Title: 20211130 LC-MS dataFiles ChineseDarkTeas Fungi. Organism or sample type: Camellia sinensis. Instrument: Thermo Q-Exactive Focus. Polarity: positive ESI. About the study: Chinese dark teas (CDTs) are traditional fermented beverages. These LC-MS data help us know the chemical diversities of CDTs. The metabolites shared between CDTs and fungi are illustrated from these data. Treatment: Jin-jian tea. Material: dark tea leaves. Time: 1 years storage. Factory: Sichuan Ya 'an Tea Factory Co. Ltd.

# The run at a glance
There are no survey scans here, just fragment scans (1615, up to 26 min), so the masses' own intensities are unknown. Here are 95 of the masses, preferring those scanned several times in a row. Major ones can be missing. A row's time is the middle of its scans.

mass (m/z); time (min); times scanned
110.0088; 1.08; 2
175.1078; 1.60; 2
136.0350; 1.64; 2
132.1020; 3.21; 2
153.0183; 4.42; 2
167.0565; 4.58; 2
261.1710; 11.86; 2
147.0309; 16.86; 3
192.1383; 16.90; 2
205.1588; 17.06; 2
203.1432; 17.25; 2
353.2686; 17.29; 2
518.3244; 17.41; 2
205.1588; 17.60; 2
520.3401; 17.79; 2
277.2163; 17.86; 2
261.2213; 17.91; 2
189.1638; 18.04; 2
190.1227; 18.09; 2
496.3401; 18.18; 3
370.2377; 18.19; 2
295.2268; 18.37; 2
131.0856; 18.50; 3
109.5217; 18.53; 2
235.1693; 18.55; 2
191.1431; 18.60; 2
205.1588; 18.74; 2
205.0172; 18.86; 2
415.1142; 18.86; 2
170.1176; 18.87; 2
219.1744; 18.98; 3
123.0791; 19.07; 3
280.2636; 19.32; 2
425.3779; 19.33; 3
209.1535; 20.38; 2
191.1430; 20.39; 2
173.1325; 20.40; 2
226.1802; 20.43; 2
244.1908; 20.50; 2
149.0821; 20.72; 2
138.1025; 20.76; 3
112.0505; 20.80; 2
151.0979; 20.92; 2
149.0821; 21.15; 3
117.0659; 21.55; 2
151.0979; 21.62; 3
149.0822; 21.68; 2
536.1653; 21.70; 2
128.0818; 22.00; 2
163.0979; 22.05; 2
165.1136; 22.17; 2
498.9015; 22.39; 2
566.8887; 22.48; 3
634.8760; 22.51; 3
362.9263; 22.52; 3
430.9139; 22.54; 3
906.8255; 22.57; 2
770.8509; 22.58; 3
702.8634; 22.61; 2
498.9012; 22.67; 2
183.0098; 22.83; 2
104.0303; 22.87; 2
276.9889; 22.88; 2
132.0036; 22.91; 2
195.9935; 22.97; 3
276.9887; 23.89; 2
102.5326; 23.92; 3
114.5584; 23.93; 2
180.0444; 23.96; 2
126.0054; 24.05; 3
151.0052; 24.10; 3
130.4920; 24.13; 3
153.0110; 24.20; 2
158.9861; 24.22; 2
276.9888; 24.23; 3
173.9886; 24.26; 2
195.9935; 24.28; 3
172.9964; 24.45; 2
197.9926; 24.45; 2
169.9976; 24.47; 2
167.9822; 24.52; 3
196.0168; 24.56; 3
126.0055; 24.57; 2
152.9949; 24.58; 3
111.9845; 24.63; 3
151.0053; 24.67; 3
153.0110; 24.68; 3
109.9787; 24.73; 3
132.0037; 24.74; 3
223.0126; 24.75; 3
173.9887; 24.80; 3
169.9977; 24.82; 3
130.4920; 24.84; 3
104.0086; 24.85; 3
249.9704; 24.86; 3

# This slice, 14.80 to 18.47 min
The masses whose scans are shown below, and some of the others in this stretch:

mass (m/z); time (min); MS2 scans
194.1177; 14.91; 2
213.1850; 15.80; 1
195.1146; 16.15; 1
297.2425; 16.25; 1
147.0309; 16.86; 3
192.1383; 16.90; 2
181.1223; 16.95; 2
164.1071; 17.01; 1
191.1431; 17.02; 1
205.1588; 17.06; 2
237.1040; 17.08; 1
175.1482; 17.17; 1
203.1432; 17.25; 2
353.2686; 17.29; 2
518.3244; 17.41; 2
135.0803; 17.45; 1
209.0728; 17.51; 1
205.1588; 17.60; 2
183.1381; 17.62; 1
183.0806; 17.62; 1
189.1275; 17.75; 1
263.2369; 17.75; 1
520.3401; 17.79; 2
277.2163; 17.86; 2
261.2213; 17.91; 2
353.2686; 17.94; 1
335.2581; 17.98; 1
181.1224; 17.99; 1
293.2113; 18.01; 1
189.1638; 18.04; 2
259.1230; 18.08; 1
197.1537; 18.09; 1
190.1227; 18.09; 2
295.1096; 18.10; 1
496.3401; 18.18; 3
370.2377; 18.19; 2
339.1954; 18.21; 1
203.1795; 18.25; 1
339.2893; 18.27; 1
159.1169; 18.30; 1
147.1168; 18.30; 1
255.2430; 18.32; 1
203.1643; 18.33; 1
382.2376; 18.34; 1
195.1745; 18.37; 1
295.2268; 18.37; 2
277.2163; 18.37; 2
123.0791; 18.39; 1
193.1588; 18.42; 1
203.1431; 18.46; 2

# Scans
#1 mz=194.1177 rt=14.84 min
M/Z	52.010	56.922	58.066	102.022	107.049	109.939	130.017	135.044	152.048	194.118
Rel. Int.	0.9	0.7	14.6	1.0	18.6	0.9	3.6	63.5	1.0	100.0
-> Likely formula C11H16NO2 ([M]+, ion C11H16NO2+).
Candidates for C11H16NO2 [M]+, with the chance of each: (4-carboxyphenyl)methyl-trimethylazanium, C[N+](C)(C)Cc1ccc(C(=O)O)cc1 (0.52); (3-carboxyphenyl)methyl-trimethylazanium, C[N+](C)(C)Cc1cccc(C(=O)O)c1 (0.06); other (0.42)
Assigned peaks: 194.118 C11H16NO2+ (precursor); 135.044 C8H7O2+; 107.049 C7H7O+; 58.066 C3H8N+

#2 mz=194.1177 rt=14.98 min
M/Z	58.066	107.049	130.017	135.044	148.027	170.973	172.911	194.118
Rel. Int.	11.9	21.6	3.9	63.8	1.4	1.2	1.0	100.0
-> Likely formula C11H16NO2 ([M]+, ion C11H16NO2+).
Candidates for C11H16NO2 [M]+, with the chance of each: (4-carboxyphenyl)methyl-trimethylazanium, C[N+](C)(C)Cc1ccc(C(=O)O)cc1 (0.52); (3-carboxyphenyl)methyl-trimethylazanium, C[N+](C)(C)Cc1cccc(C(=O)O)c1 (0.06); other (0.42)
Assigned peaks: 194.118 C11H16NO2+ (precursor); 135.044 C8H7O2+; 107.049 C7H7O+; 58.066 C3H8N+

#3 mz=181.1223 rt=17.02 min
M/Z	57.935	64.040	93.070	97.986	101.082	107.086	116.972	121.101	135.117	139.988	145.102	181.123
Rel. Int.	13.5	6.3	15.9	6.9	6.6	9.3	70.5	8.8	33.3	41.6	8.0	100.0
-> [M+H]+ of C11H16O2, probably Dihydroactinidiolide, CC1(C)CCCC2(C)OC(=O)C=C12.

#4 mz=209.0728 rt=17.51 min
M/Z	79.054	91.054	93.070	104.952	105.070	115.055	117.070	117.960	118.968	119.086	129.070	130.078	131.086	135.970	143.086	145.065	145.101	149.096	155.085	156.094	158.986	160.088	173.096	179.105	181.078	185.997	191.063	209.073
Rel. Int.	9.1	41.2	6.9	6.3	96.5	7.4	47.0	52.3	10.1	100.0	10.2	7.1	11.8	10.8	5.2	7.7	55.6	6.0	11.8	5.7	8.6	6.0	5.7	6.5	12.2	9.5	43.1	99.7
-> Tentative composition C12H14ClO+.
Assigned peaks: 209.073 C12H14ClO+ (precursor); 191.063 C12H12Cl+; 181.078 C11H14Cl+; 173.096 C12H13O+; 155.085 C12H11+; 149.096 C10H13O+; 145.101 C11H13+; 145.065 C10H9O+; 143.086 C11H11+; 131.086 C10H11+; 129.070 C10H9+; 119.086 C9H11+; 117.070 C9H9+; 115.055 C9H7+; 105.070 C8H9+; 93.070 C7H9+; 91.054 C7H7+; 79.054 C6H7+

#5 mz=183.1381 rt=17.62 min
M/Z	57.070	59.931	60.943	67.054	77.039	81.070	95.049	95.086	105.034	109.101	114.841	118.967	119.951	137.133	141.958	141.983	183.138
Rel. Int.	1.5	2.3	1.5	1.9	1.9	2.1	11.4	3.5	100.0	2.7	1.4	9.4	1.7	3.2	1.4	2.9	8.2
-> Tentative composition C11H19O2+. Much of the strong signal is not assigned to this ion.

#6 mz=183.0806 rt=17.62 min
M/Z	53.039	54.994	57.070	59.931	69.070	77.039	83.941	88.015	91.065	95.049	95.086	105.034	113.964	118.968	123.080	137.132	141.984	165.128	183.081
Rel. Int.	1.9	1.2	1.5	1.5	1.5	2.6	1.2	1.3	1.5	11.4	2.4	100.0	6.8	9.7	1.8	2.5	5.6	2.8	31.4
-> [M+H]+ of C13H10O, probably Benzophenone, O=C(c1ccccc1)c1ccccc1. Class: Benzene and substituted derivatives.
Candidates for C13H10O [M+H]+, with the chance of each: Benzophenone, O=C(c1ccccc1)c1ccccc1 (0.89); other (0.11)
Assigned peaks: 183.081 C13H11O+ (precursor); 105.034 C7H5O+ benzoyl; 95.049 C6H7O+

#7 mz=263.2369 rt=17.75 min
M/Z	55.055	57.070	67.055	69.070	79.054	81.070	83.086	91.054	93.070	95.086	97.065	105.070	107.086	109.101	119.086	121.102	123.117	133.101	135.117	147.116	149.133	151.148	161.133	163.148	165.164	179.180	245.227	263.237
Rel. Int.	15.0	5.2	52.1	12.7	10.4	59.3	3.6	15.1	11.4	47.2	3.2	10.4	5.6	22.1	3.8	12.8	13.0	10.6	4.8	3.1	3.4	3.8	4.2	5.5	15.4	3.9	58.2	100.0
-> The ion is C18H31O+. Class: Fatty Acyls.
Assigned peaks: 263.237 C18H31O+ (precursor); 245.227 C18H29+; 179.180 C13H23+; 165.164 C12H21+; 163.148 C12H19+; 161.133 C12H17+; 151.148 C11H19+; 149.133 C11H17+; 147.116 C11H15+; 135.117 C10H15+; 133.101 C10H13+; 123.117 C9H15+; 121.102 C9H13+; 119.086 C9H11+; 109.101 C8H13+; 107.086 C8H11+; 105.070 C8H9+; 97.065 C6H9O+; 95.086 C7H11+; 93.070 C7H9+; 91.054 C7H7+; 83.086 C6H11+; 81.070 C6H9+; 79.054 C6H7+; 69.070 C5H9+; 67.055 C5H7+; 57.070 C4H9+; 55.055 C4H7+

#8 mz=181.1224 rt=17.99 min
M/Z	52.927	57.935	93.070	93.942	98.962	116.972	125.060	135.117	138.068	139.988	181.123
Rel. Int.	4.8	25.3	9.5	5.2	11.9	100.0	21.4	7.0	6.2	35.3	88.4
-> The ion is C11H17O2+. A better scan would help confirm this. Much of the strong signal is not assigned to this ion.

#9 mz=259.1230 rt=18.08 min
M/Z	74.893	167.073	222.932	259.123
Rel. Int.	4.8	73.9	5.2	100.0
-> Likely formula C18H14N2 ([M+H]+, ion C18H15N2+).
Candidates for C18H14N2 [M+H]+, with the chance of each: 4-carbazol-9-ylaniline, Nc1ccc(-n2c3ccccc3c3ccccc32)cc1 (0.07); 2-(9H-carbazol-4-yl)aniline, Nc1ccccc1-c1cccc2[nH]c3ccccc3c12 (0.05); other (0.88)
Assigned peaks: 259.123 C18H15N2+ (precursor); 167.073 C12H9N+•

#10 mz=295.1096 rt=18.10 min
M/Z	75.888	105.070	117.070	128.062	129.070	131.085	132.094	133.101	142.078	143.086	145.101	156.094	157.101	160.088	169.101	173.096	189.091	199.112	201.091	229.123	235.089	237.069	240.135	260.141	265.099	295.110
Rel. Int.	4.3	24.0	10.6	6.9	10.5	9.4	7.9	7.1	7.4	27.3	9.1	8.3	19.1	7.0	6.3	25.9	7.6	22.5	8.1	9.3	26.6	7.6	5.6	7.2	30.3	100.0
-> Tentative composition C16H20ClO3+.
Assigned peaks: 295.110 C16H20ClO3+ (precursor); 265.099 C15H18ClO2+; 260.141 C16H20O3+•; 237.069 C13H14ClO2+; 235.089 C14H16ClO+; 229.123 C15H17O2+; 201.091 C13H13O2+; 199.112 C14H15O+; 189.091 C12H13O2+; 173.096 C12H13O+; 169.101 C13H13+; 160.088 C11H12O+•; 157.101 C12H13+; 156.094 C12H12+•; 145.101 C11H13+; 143.086 C11H11+; 142.078 C11H10+•; 133.101 C10H13+; 132.094 C10H12+•; 131.085 C10H11+; 129.070 C10H9+; 128.062 C10H8+•; 117.070 C9H9+; 105.070 C8H9+

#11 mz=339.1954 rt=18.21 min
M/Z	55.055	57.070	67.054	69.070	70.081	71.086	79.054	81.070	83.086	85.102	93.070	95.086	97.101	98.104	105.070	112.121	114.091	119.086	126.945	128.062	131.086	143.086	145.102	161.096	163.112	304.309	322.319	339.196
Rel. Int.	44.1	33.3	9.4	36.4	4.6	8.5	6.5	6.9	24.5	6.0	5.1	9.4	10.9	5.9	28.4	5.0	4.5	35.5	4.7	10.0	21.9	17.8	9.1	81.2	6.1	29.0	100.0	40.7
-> The ion is C22H27O3+. This ion alone may not settle the call.
Assigned peaks: 339.196 C22H27O3+ (precursor); 163.112 C11H15O+; 161.096 C11H13O+; 145.102 C11H13+; 143.086 C11H11+; 131.086 C10H11+; 119.086 C9H11+; 105.070 C8H9+; 97.101 C7H13+; 95.086 C7H11+; 93.070 C7H9+; 85.102 C6H13+; 83.086 C6H11+; 81.070 C6H9+; 79.054 C6H7+; 71.086 C5H11+; 69.070 C5H9+; 67.054 C5H7+; 57.070 C4H9+; 55.055 C4H7+

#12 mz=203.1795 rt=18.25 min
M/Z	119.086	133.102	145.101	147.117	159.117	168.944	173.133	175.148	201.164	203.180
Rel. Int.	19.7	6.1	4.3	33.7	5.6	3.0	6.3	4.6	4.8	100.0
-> [M+H-H2O]+ of C15H24O; best candidate, uncertain: 2,6-di-tert-butyl-4-methylphenol, Cc1cc(C(C)(C)C)c(O)c(C(C)(C)C)c1.
Candidates for C15H24O [M+H-H2O]+, with the chance of each: 2,6-di-tert-butyl-4-methylphenol, Cc1cc(C(C)(C)C)c(O)c(C(C)(C)C)c1 (0.56); other (0.44)
Assigned peaks: 203.180 C15H23+ (precursor); 175.148 C13H19+; 173.133 C13H17+; 159.117 C12H15+; 147.117 C11H15+; 145.101 C11H13+; 133.102 C10H13+; 119.086 C9H11+

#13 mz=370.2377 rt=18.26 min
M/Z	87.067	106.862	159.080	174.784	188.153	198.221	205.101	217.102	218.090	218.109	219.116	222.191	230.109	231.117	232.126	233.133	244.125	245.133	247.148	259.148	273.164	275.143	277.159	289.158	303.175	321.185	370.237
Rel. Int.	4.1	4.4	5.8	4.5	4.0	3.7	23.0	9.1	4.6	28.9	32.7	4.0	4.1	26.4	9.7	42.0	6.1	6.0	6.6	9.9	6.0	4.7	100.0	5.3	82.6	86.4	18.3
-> Likely formula C23H28O3 ([M+NH4]+, ion C23H32NO3+).
Assigned peaks: 370.237 C23H32NO3+ (precursor); 321.185 C22H25O2+; 303.175 C22H23O+; 277.159 C20H21O+; 275.143 C20H19O+; 273.164 C21H21+; 259.148 C20H19+; 159.080 C11H11O+

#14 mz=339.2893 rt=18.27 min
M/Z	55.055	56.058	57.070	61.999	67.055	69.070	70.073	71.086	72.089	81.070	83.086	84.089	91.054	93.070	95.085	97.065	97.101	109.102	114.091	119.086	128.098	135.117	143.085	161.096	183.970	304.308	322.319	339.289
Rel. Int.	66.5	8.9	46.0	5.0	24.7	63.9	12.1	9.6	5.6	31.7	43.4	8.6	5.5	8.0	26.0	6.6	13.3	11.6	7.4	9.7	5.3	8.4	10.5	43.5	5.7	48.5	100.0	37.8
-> The ion is C21H39O3+.
Assigned peaks: 339.289 C21H39O3+ (precursor); 161.096 C11H13O+; 143.085 C11H11+; 135.117 C10H15+; 119.086 C9H11+; 109.102 C8H13+; 97.101 C7H13+; 97.065 C6H9O+; 95.085 C7H11+; 93.070 C7H9+; 91.054 C7H7+; 83.086 C6H11+; 81.070 C6H9+; 71.086 C5H11+; 69.070 C5H9+; 67.055 C5H7+; 57.070 C4H9+; 55.055 C4H7+

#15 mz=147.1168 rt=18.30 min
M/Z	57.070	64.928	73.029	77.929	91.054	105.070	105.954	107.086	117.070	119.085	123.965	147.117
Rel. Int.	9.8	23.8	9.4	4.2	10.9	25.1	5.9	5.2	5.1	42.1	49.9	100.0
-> The ion is C11H15+.
Candidates for C11H16O [M+H-H2O]+, with the chance of each: p-tert-Butylbenzyl alcohol, CC(C)(C)c1ccc(CO)cc1 (0.19); 2-tert-butyl-4-methylidenecyclohexa-2,5-dien-1-ol, C=C1C=CC(O)C(C(C)(C)C)=C1 (0.05); other (0.76)
Assigned peaks: 147.117 C11H15+ (precursor); 119.085 C9H11+; 117.070 C9H9+; 107.086 C8H11+; 105.070 C8H9+; 91.054 C7H7+; 57.070 C4H9+

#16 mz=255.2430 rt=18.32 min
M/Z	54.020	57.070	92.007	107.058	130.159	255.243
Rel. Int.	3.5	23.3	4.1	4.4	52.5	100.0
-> Likely formula C15H30N2O ([M+H]+, ion C15H31N2O+).
Candidates for C15H30N2O [M+H]+, with the chance of each: 1-cyclohexyl-3-octylurea, CCCCCCCCNC(=O)NC1CCCCC1 (0.26); 3-cyclohexyl-1,1-bis(2-methylpropyl)urea, CC(C)CN(CC(C)C)C(=O)NC1CCCCC1 (0.08); 1,1-dibutyl-3-cyclohexylurea, CCCCN(CCCC)C(=O)NC1CCCCC1 (0.05); other (0.61)
Assigned peaks: 255.243 C15H31N2O+ (precursor); 130.159 C8H20N+; 57.070 C4H9+

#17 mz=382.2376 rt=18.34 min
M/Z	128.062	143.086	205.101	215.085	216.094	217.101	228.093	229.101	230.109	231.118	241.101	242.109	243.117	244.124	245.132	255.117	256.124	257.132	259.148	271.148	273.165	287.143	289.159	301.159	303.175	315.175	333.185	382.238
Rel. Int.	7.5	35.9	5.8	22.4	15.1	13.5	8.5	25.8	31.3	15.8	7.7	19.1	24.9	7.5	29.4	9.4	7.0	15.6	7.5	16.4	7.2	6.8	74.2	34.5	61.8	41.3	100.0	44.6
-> Tentative composition C24H32NO3+.
Assigned peaks: 382.238 C24H32NO3+ (precursor); 333.185 C23H25O2+; 315.175 C23H23O+; 303.175 C22H23O+; 301.159 C22H21O+; 289.159 C21H21O+; 287.143 C21H19O+; 273.165 C21H21+; 271.148 C21H19+; 205.101 C16H13+; 143.086 C11H11+

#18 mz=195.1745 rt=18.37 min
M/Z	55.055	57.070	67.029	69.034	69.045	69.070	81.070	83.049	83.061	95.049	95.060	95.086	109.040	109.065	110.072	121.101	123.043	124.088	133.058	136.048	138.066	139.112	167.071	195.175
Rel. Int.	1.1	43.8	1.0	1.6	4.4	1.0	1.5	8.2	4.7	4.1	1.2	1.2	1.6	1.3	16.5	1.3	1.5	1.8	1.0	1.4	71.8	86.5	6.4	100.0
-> Likely formula C13H22O ([M+H]+, ion C13H23O+).
Assigned peaks: 195.175 C13H23O+ (precursor); 139.112 C9H15O+; 95.049 C6H7O+; 83.049 C5H7O+; 57.070 C4H9+

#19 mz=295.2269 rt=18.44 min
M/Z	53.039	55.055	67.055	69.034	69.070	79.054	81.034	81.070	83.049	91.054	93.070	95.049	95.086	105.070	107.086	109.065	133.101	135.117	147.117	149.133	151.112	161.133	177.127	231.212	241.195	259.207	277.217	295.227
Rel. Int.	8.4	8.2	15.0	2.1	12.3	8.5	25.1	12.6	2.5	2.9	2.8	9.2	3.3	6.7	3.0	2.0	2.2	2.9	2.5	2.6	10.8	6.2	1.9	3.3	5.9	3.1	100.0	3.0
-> A weak lead: FA 18:3;O, C18H30O3, [M+H]+.
Assigned peaks: 295.227 C18H31O3+ (precursor); 277.217 C18H29O2+; 241.195 C18H25+; 161.133 C12H17+; 151.112 C10H15O+; 105.070 C8H9+; 95.049 C6H7O+; 81.070 C6H9+; 81.034 C5H5O+; 79.054 C6H7+; 69.070 C5H9+; 67.055 C5H7+; 55.055 C4H7+; 53.039 C4H5+

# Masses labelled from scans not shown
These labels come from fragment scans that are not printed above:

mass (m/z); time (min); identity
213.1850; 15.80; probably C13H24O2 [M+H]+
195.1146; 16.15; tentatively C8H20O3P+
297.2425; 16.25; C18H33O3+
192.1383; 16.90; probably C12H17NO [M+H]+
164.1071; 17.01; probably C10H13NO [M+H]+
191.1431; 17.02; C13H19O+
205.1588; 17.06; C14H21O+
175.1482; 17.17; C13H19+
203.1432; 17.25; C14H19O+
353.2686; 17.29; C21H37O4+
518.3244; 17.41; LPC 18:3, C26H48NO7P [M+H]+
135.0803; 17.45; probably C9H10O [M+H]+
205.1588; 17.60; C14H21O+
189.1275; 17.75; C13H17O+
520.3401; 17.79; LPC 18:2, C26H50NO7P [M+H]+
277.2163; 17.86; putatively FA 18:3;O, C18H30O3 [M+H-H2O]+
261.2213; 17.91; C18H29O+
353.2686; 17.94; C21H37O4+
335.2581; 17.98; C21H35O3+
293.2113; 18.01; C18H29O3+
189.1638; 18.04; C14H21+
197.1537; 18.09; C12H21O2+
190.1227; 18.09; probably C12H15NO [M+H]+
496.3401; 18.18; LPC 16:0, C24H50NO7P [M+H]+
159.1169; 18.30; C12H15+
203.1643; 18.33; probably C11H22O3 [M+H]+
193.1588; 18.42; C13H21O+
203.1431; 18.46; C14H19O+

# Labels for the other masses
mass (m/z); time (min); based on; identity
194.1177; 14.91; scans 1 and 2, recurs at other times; probably C11H16NO2 [M]+ (perhaps background, or a peak's tail)
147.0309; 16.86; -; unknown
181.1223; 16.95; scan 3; likely Dihydroactinidiolide, C11H16O2 [M+H]+
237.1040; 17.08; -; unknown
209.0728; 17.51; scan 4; tentatively C12H14ClO+
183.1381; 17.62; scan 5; tentatively C11H19O2+ (the spectrum may be mixed)
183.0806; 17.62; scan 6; likely Benzophenone, C13H10O [M+H]+, usually a lab contaminant
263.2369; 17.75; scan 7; C18H31O+
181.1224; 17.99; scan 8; probably C11H17O2+ (the spectrum may be mixed)
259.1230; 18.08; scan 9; probably C18H14N2 [M+H]+
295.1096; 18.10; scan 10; tentatively C16H20ClO3+
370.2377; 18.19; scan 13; probably C23H28O3 [M+NH4]+
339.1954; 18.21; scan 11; probably C22H27O3+
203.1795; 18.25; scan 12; tentatively 2,6-di-tert-butyl-4-methylphenol, C15H24O [M+H-H2O]+, usually a lab contaminant
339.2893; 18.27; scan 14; C21H39O3+
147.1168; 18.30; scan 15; C11H15+
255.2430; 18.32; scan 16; probably C15H30N2O [M+H]+
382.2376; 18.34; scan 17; tentatively C24H32NO3+
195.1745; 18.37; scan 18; probably C13H22O [M+H]+
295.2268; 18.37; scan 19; tentatively FA 18:3;O, C18H30O3 [M+H]+
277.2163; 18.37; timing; probably [M+H-H2O]+ of the molecule that gives 295.2268 (tentatively FA 18:3;O)
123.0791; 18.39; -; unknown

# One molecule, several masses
- At 18.37 min, 2 masses probably come from one molecule, tentatively FA 18:3;O (C18H30O3): 295.2268 [M+H]+ and 277.2163 [M+H-H2O]+.